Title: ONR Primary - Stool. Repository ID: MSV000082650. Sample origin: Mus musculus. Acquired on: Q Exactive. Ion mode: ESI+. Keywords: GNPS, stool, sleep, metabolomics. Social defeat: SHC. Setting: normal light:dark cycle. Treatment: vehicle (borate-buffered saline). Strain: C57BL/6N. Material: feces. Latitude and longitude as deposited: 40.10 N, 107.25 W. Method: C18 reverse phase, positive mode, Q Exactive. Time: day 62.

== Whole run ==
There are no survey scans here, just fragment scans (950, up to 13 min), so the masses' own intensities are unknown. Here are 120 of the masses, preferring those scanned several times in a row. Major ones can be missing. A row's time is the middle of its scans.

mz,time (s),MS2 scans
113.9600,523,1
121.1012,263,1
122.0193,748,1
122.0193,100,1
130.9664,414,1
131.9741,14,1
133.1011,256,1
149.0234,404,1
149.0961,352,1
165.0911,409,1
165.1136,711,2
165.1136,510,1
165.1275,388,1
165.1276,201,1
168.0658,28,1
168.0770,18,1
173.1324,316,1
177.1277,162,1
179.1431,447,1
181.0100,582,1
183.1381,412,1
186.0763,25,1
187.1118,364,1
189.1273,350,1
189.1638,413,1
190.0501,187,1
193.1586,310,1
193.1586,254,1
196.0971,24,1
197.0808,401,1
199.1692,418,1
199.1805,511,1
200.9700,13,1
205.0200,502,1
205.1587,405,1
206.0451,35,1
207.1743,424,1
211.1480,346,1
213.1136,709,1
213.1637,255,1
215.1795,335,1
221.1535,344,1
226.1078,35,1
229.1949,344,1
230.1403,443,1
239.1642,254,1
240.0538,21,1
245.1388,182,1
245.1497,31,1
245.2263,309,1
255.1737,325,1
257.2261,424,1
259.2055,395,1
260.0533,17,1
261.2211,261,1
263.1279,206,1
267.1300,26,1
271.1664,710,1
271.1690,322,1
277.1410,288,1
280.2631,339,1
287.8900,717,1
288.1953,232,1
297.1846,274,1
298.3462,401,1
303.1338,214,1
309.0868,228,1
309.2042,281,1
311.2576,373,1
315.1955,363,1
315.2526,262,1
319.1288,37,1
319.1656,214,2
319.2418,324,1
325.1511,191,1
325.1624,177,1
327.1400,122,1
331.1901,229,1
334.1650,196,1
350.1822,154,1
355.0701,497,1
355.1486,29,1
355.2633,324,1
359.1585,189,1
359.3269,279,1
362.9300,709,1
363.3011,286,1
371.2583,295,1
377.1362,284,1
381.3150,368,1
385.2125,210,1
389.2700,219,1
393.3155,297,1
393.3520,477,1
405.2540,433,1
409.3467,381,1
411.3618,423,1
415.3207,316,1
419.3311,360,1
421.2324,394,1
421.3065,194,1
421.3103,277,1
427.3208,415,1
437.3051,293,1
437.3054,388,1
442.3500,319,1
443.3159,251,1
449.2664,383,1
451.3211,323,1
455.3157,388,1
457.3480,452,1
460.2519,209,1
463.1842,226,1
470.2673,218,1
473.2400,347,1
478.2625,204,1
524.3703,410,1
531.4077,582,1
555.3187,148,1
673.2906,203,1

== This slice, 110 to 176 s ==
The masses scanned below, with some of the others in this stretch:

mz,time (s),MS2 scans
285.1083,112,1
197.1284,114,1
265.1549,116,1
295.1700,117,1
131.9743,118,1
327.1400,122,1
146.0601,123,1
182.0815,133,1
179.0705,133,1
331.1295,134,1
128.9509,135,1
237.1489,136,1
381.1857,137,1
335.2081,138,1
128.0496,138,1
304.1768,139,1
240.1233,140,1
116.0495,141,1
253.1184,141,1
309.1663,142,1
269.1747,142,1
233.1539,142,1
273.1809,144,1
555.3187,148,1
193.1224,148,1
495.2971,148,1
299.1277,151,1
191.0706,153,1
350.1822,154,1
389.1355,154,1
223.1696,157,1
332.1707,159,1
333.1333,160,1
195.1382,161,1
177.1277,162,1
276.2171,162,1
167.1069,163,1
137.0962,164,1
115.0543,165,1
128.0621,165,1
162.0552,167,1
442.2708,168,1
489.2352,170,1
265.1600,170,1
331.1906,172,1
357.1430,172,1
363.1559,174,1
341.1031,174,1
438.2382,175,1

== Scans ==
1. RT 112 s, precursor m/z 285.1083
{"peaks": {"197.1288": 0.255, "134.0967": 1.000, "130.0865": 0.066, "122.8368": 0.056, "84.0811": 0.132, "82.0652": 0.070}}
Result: Formula candidates: C12H17N2O6+, score 0.89. Top candidate: [M+H]+ of C12H16N2O6. Assuming C12H17N2O6+: fragment formulas: 197.1288 C10H17N2O2+, 134.0967 C9H12N+, 130.0865 C6H12NO2+, 84.0811 C5H10N+, 82.0652 C5H8N+. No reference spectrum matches.

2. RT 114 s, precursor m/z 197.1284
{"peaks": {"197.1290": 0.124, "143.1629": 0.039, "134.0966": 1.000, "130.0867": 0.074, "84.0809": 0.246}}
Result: Likely alpha-Amino-1H-pyrrole-1-hexanoic acid, NC(CCCCn1cccc1)C(=O)O (C10H16N2O2, [M+H]+). Confidence 0.72. Class: Carboxylic acids and derivatives.
Peak formulas, by exact mass:
84.0809 = C5H10N+ loss of C5H7NO2
130.0867 = C6H12NO2+ (piece *CCCCC(N)C(=O)O)
134.0966 = C9H12N+ loss of CH5NO2
197.1290 = C10H17N2O2+ (precursor)
Structure candidates for C10H16N2O2 [M+H]+, most likely first:
alpha-Amino-1H-pyrrole-1-hexanoic acid, NC(CCCCn1cccc1)C(=O)O, p=72%
none of these, p=28%

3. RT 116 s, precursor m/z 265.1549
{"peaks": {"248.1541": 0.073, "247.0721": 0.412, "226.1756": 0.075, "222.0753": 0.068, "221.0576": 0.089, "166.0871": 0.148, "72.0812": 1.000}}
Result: Tentatively Feruloylputrescine, COc1cc(C=CC(=O)NCCCCN)ccc1O (C14H20N2O3, [M+H]+). This scan alone may not settle the call. Confidence 0.63.
Peak formulas, by exact mass:
72.0812 = C4H10N+ loss of C10H11NO3
166.0871 = C9H12NO2+ loss of C5H9NO
Structure candidates for C14H20N2O3 [M+H]+, most likely first:
Feruloylputrescine, COc1cc(C=CC(=O)NCCCCN)ccc1O, p=63%
COc1ccc(C=CC(=O)NCCCCN)cc1O, p=7%
none of these, p=30%

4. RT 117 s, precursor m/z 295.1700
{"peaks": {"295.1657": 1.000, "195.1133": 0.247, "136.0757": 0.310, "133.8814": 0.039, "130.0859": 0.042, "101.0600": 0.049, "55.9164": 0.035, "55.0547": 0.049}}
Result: By mass alone: 101.0600 C5H9O2+, 55.0547 C4H7+. No confident formula. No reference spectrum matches.

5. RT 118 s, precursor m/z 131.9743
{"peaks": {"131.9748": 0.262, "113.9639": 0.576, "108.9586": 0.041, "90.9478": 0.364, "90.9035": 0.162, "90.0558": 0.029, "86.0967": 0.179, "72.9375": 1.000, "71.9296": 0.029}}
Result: Likely inorganic or metal-containing ion. Confidence 0.80.

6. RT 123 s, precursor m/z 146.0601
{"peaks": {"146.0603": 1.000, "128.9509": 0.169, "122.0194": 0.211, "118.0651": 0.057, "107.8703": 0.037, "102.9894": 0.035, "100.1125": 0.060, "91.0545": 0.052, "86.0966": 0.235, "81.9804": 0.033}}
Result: Best ion formula, uncertain: C9H8NO+.

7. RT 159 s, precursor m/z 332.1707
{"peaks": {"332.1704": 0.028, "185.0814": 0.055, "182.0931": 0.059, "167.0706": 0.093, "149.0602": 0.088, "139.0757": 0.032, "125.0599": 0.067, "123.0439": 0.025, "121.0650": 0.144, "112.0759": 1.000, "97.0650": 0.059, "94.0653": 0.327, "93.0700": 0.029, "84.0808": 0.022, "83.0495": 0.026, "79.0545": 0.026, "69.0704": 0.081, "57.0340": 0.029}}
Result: Best ion formula, uncertain: C15H26NO7+. Confidence 0.68.
Peak formulas, by exact mass:
69.0704 = C5H9+
94.0653 = C6H8N+
97.0650 = C6H9O+
112.0759 = C6H10NO+
121.0650 = C8H9O+
125.0599 = C7H9O2+
149.0602 = C9H9O2+
167.0706 = C9H11O3+ loss of C6H15NO4
185.0814 = C9H13O4+ loss of C6H13NO3
332.1704 = C15H26NO7+ (precursor)

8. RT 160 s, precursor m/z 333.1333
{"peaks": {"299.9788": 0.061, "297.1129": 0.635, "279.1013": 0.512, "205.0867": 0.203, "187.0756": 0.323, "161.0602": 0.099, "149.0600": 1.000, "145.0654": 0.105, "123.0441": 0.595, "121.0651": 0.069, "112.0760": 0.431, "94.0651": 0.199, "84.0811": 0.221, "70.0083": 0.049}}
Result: Mass differences fit 2 H2O to 297.1129, 3 H2O to 279.1013, C6H10O4 to 187.0756. By mass alone: 123.0441 C7H7O2+, 121.0651 C8H9O+, 112.0760 C6H10NO+, 94.0651 C6H8N+, 84.0811 C5H10N+. No confident formula. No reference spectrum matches.

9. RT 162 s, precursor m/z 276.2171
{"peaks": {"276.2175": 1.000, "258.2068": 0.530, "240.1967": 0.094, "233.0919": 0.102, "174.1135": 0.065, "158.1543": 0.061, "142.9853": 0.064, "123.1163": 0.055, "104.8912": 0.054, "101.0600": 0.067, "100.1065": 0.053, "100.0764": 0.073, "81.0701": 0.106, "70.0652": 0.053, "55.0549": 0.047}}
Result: C14H30NO4+; most likely C14H29NO4 as [M+H]+. No structure assigned. Confidence 0.94.
Peak formulas, by exact mass:
55.0549 = C4H7+
70.0652 = C4H8N+
81.0701 = C6H9+
100.0764 = C5H10NO+ loss of C9H20O3
101.0600 = C5H9O2+ loss of C9H21NO2
123.1163 = C9H15+
158.1543 = C9H20NO+ loss of C5H10O3
174.1135 = C8H16NO3+ loss of C6H14O
240.1967 = C14H26NO2+ loss of 2 H2O
258.2068 = C14H28NO3+ loss of H2O
276.2175 = C14H30NO4+ (precursor)

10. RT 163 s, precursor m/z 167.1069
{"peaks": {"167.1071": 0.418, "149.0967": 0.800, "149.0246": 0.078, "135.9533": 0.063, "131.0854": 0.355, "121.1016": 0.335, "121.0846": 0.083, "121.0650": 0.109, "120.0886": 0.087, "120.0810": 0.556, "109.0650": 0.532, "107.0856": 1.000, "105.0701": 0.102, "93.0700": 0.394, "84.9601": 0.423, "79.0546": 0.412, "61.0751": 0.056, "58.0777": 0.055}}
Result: Mass differences fit H2O to 149.0967, 2 H2O to 131.0854, CH2O2 to 121.1016, C2H4O2 to 107.0856. By mass alone: 149.0967 C10H13O+, 121.1016 C9H13+, 121.0650 C8H9O+, 120.0810 C8H10N+, 109.0650 C7H9O+, 107.0856 C8H11+, 105.0701 C8H9+, 93.0700 C7H9+, 79.0546 C6H7+. No confident formula. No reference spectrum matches.

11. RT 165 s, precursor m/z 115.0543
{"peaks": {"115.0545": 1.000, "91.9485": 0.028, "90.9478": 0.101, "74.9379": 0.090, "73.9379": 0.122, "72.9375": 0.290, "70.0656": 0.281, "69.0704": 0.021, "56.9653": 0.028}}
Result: No confident formula. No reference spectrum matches.

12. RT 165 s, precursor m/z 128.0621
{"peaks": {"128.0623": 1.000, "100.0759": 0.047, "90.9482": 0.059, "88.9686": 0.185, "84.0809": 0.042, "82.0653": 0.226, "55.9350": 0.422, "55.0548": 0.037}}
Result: Likely inorganic or metal-containing ion. This scan alone may not settle the call. Confidence 0.78.

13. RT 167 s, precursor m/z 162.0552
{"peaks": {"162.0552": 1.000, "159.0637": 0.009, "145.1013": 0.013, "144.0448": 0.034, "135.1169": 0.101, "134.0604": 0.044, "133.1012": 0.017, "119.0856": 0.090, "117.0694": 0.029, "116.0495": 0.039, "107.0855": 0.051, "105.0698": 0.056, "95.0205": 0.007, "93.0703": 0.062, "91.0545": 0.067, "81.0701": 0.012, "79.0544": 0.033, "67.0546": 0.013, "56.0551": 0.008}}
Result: Best ion formula, uncertain: C9H8NO2+.

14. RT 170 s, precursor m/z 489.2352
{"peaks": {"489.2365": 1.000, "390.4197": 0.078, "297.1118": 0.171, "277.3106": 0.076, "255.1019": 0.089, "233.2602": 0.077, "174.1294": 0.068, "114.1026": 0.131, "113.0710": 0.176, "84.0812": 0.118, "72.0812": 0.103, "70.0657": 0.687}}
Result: Best ion formula, uncertain: C24H33N4O7+. This scan alone may not settle the call. Confidence 0.70.
Peak formulas, by exact mass:
70.0657 = C4H8N+
72.0812 = C4H10N+
84.0812 = C5H10N+
113.0710 = C5H9N2O+
114.1026 = C5H12N3+
255.1019 = C16H15O3+
297.1118 = C18H17O4+ loss of C6H16N4O3
489.2365 = C24H33N4O7+ (precursor)

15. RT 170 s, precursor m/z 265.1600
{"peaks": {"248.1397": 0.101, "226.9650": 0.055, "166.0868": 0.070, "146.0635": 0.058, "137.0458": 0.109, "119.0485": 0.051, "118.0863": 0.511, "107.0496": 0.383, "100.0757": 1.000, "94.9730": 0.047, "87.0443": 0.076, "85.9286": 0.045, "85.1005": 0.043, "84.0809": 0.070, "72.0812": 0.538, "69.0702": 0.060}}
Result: By mass alone: 118.0863 C5H12NO2+, 107.0496 C7H7O+, 100.0757 C5H10NO+, 87.0443 C4H7O2+, 84.0809 C5H10N+, 72.0812 C4H10N+, 69.0702 C5H9+. No confident formula. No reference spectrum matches.

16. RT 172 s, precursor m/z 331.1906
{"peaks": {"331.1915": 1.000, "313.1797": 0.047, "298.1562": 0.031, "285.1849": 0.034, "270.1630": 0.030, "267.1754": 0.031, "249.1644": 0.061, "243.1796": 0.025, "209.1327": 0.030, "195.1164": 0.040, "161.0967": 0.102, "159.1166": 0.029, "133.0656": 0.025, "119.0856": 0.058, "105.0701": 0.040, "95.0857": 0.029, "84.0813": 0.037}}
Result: Mass differences fit H2O to 313.1797, CH2O2 to 285.1849, CH2O2 + H2O to 267.1754. By mass alone: 159.1166 C12H15+, 119.0856 C9H11+, 105.0701 C8H9+, 95.0857 C7H11+, 84.0813 C5H10N+. No confident formula. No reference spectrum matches.

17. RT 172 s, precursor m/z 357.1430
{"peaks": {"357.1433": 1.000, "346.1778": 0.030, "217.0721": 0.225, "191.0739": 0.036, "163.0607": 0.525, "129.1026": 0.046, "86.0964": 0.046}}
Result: Best ion formula, uncertain: C17H22N2NaO5+. Another ion of the same compound would help confirm this. Confidence 0.72.
Peak formulas, by exact mass:
86.0964 = C5H12N+
129.1026 = C6H13N2O+
163.0607 = C6H11O5+ loss of C11H11N2Na
217.0721 = C10H12NNaO3+•
357.1433 = C17H22N2NaO5+ (precursor)

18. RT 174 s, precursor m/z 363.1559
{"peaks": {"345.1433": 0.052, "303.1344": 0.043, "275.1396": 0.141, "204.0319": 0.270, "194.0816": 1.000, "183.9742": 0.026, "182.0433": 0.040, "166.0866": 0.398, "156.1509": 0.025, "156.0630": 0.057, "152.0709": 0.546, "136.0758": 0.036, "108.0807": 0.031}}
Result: Best ion formula, uncertain: C18H23N2O6+. Confidence 0.50.
Peak formulas, by exact mass:
152.0709 = C8H10NO2+
166.0866 = C9H12NO2+ loss of C9H11NO4
194.0816 = C10H12NO3+ loss of C8H11NO3
275.1396 = C15H19N2O3+ loss of C3H4O3
303.1344 = C16H19N2O4+ loss of C2H4O2

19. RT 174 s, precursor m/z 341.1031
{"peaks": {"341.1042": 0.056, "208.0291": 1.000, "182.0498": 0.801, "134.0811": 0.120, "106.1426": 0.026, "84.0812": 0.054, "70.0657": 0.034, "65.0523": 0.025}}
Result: Best ion formula, uncertain: C19H17O6+. This scan alone may not settle the call.

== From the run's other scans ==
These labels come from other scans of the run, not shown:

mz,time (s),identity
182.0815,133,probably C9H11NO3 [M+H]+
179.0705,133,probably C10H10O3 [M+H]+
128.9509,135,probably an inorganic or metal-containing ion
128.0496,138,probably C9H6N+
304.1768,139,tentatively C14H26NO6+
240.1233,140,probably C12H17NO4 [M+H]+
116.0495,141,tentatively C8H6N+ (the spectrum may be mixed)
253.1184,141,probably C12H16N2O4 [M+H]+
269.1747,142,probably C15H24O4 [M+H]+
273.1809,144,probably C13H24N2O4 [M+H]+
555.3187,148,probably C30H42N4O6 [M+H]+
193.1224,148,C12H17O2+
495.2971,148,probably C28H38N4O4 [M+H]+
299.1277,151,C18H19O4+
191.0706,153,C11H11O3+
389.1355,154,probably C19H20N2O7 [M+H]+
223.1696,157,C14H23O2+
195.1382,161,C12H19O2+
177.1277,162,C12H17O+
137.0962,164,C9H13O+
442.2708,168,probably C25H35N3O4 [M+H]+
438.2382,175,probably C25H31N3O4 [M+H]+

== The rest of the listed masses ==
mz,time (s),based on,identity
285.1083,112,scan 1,not assigned
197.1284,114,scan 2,"likely alpha-Amino-1H-pyrrole-1-hexanoic acid, C10H16N2O2 [M+H]+"
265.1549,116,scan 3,"tentatively Feruloylputrescine, C14H20N2O3 [M+H]+"
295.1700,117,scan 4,not assigned
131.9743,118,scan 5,probably an inorganic or metal-containing ion
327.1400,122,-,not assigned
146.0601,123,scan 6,tentatively C9H8NO+
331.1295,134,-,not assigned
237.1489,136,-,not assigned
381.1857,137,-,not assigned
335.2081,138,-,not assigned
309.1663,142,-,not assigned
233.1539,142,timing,probably [M+H-2H2O]+ of the molecule that gives 269.1747 (C15H24O4)
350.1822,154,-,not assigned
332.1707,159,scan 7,tentatively C15H26NO7+
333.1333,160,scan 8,not assigned
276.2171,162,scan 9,probably C14H29NO4 [M+H]+
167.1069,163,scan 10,not assigned
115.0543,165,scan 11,not assigned
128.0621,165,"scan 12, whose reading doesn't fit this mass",not assigned
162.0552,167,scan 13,tentatively C9H8NO2+
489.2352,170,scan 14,tentatively C24H33N4O7+
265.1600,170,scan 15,not assigned
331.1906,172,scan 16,not assigned
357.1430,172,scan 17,tentatively C17H22N2NaO5+
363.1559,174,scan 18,tentatively C18H23N2O6+
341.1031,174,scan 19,tentatively C19H17O6+

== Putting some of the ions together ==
- At 142 s, 2 masses probably come from one molecule, C15H24O4: 269.1747 [M+H]+ and 233.1539 [M+H-2H2O]+.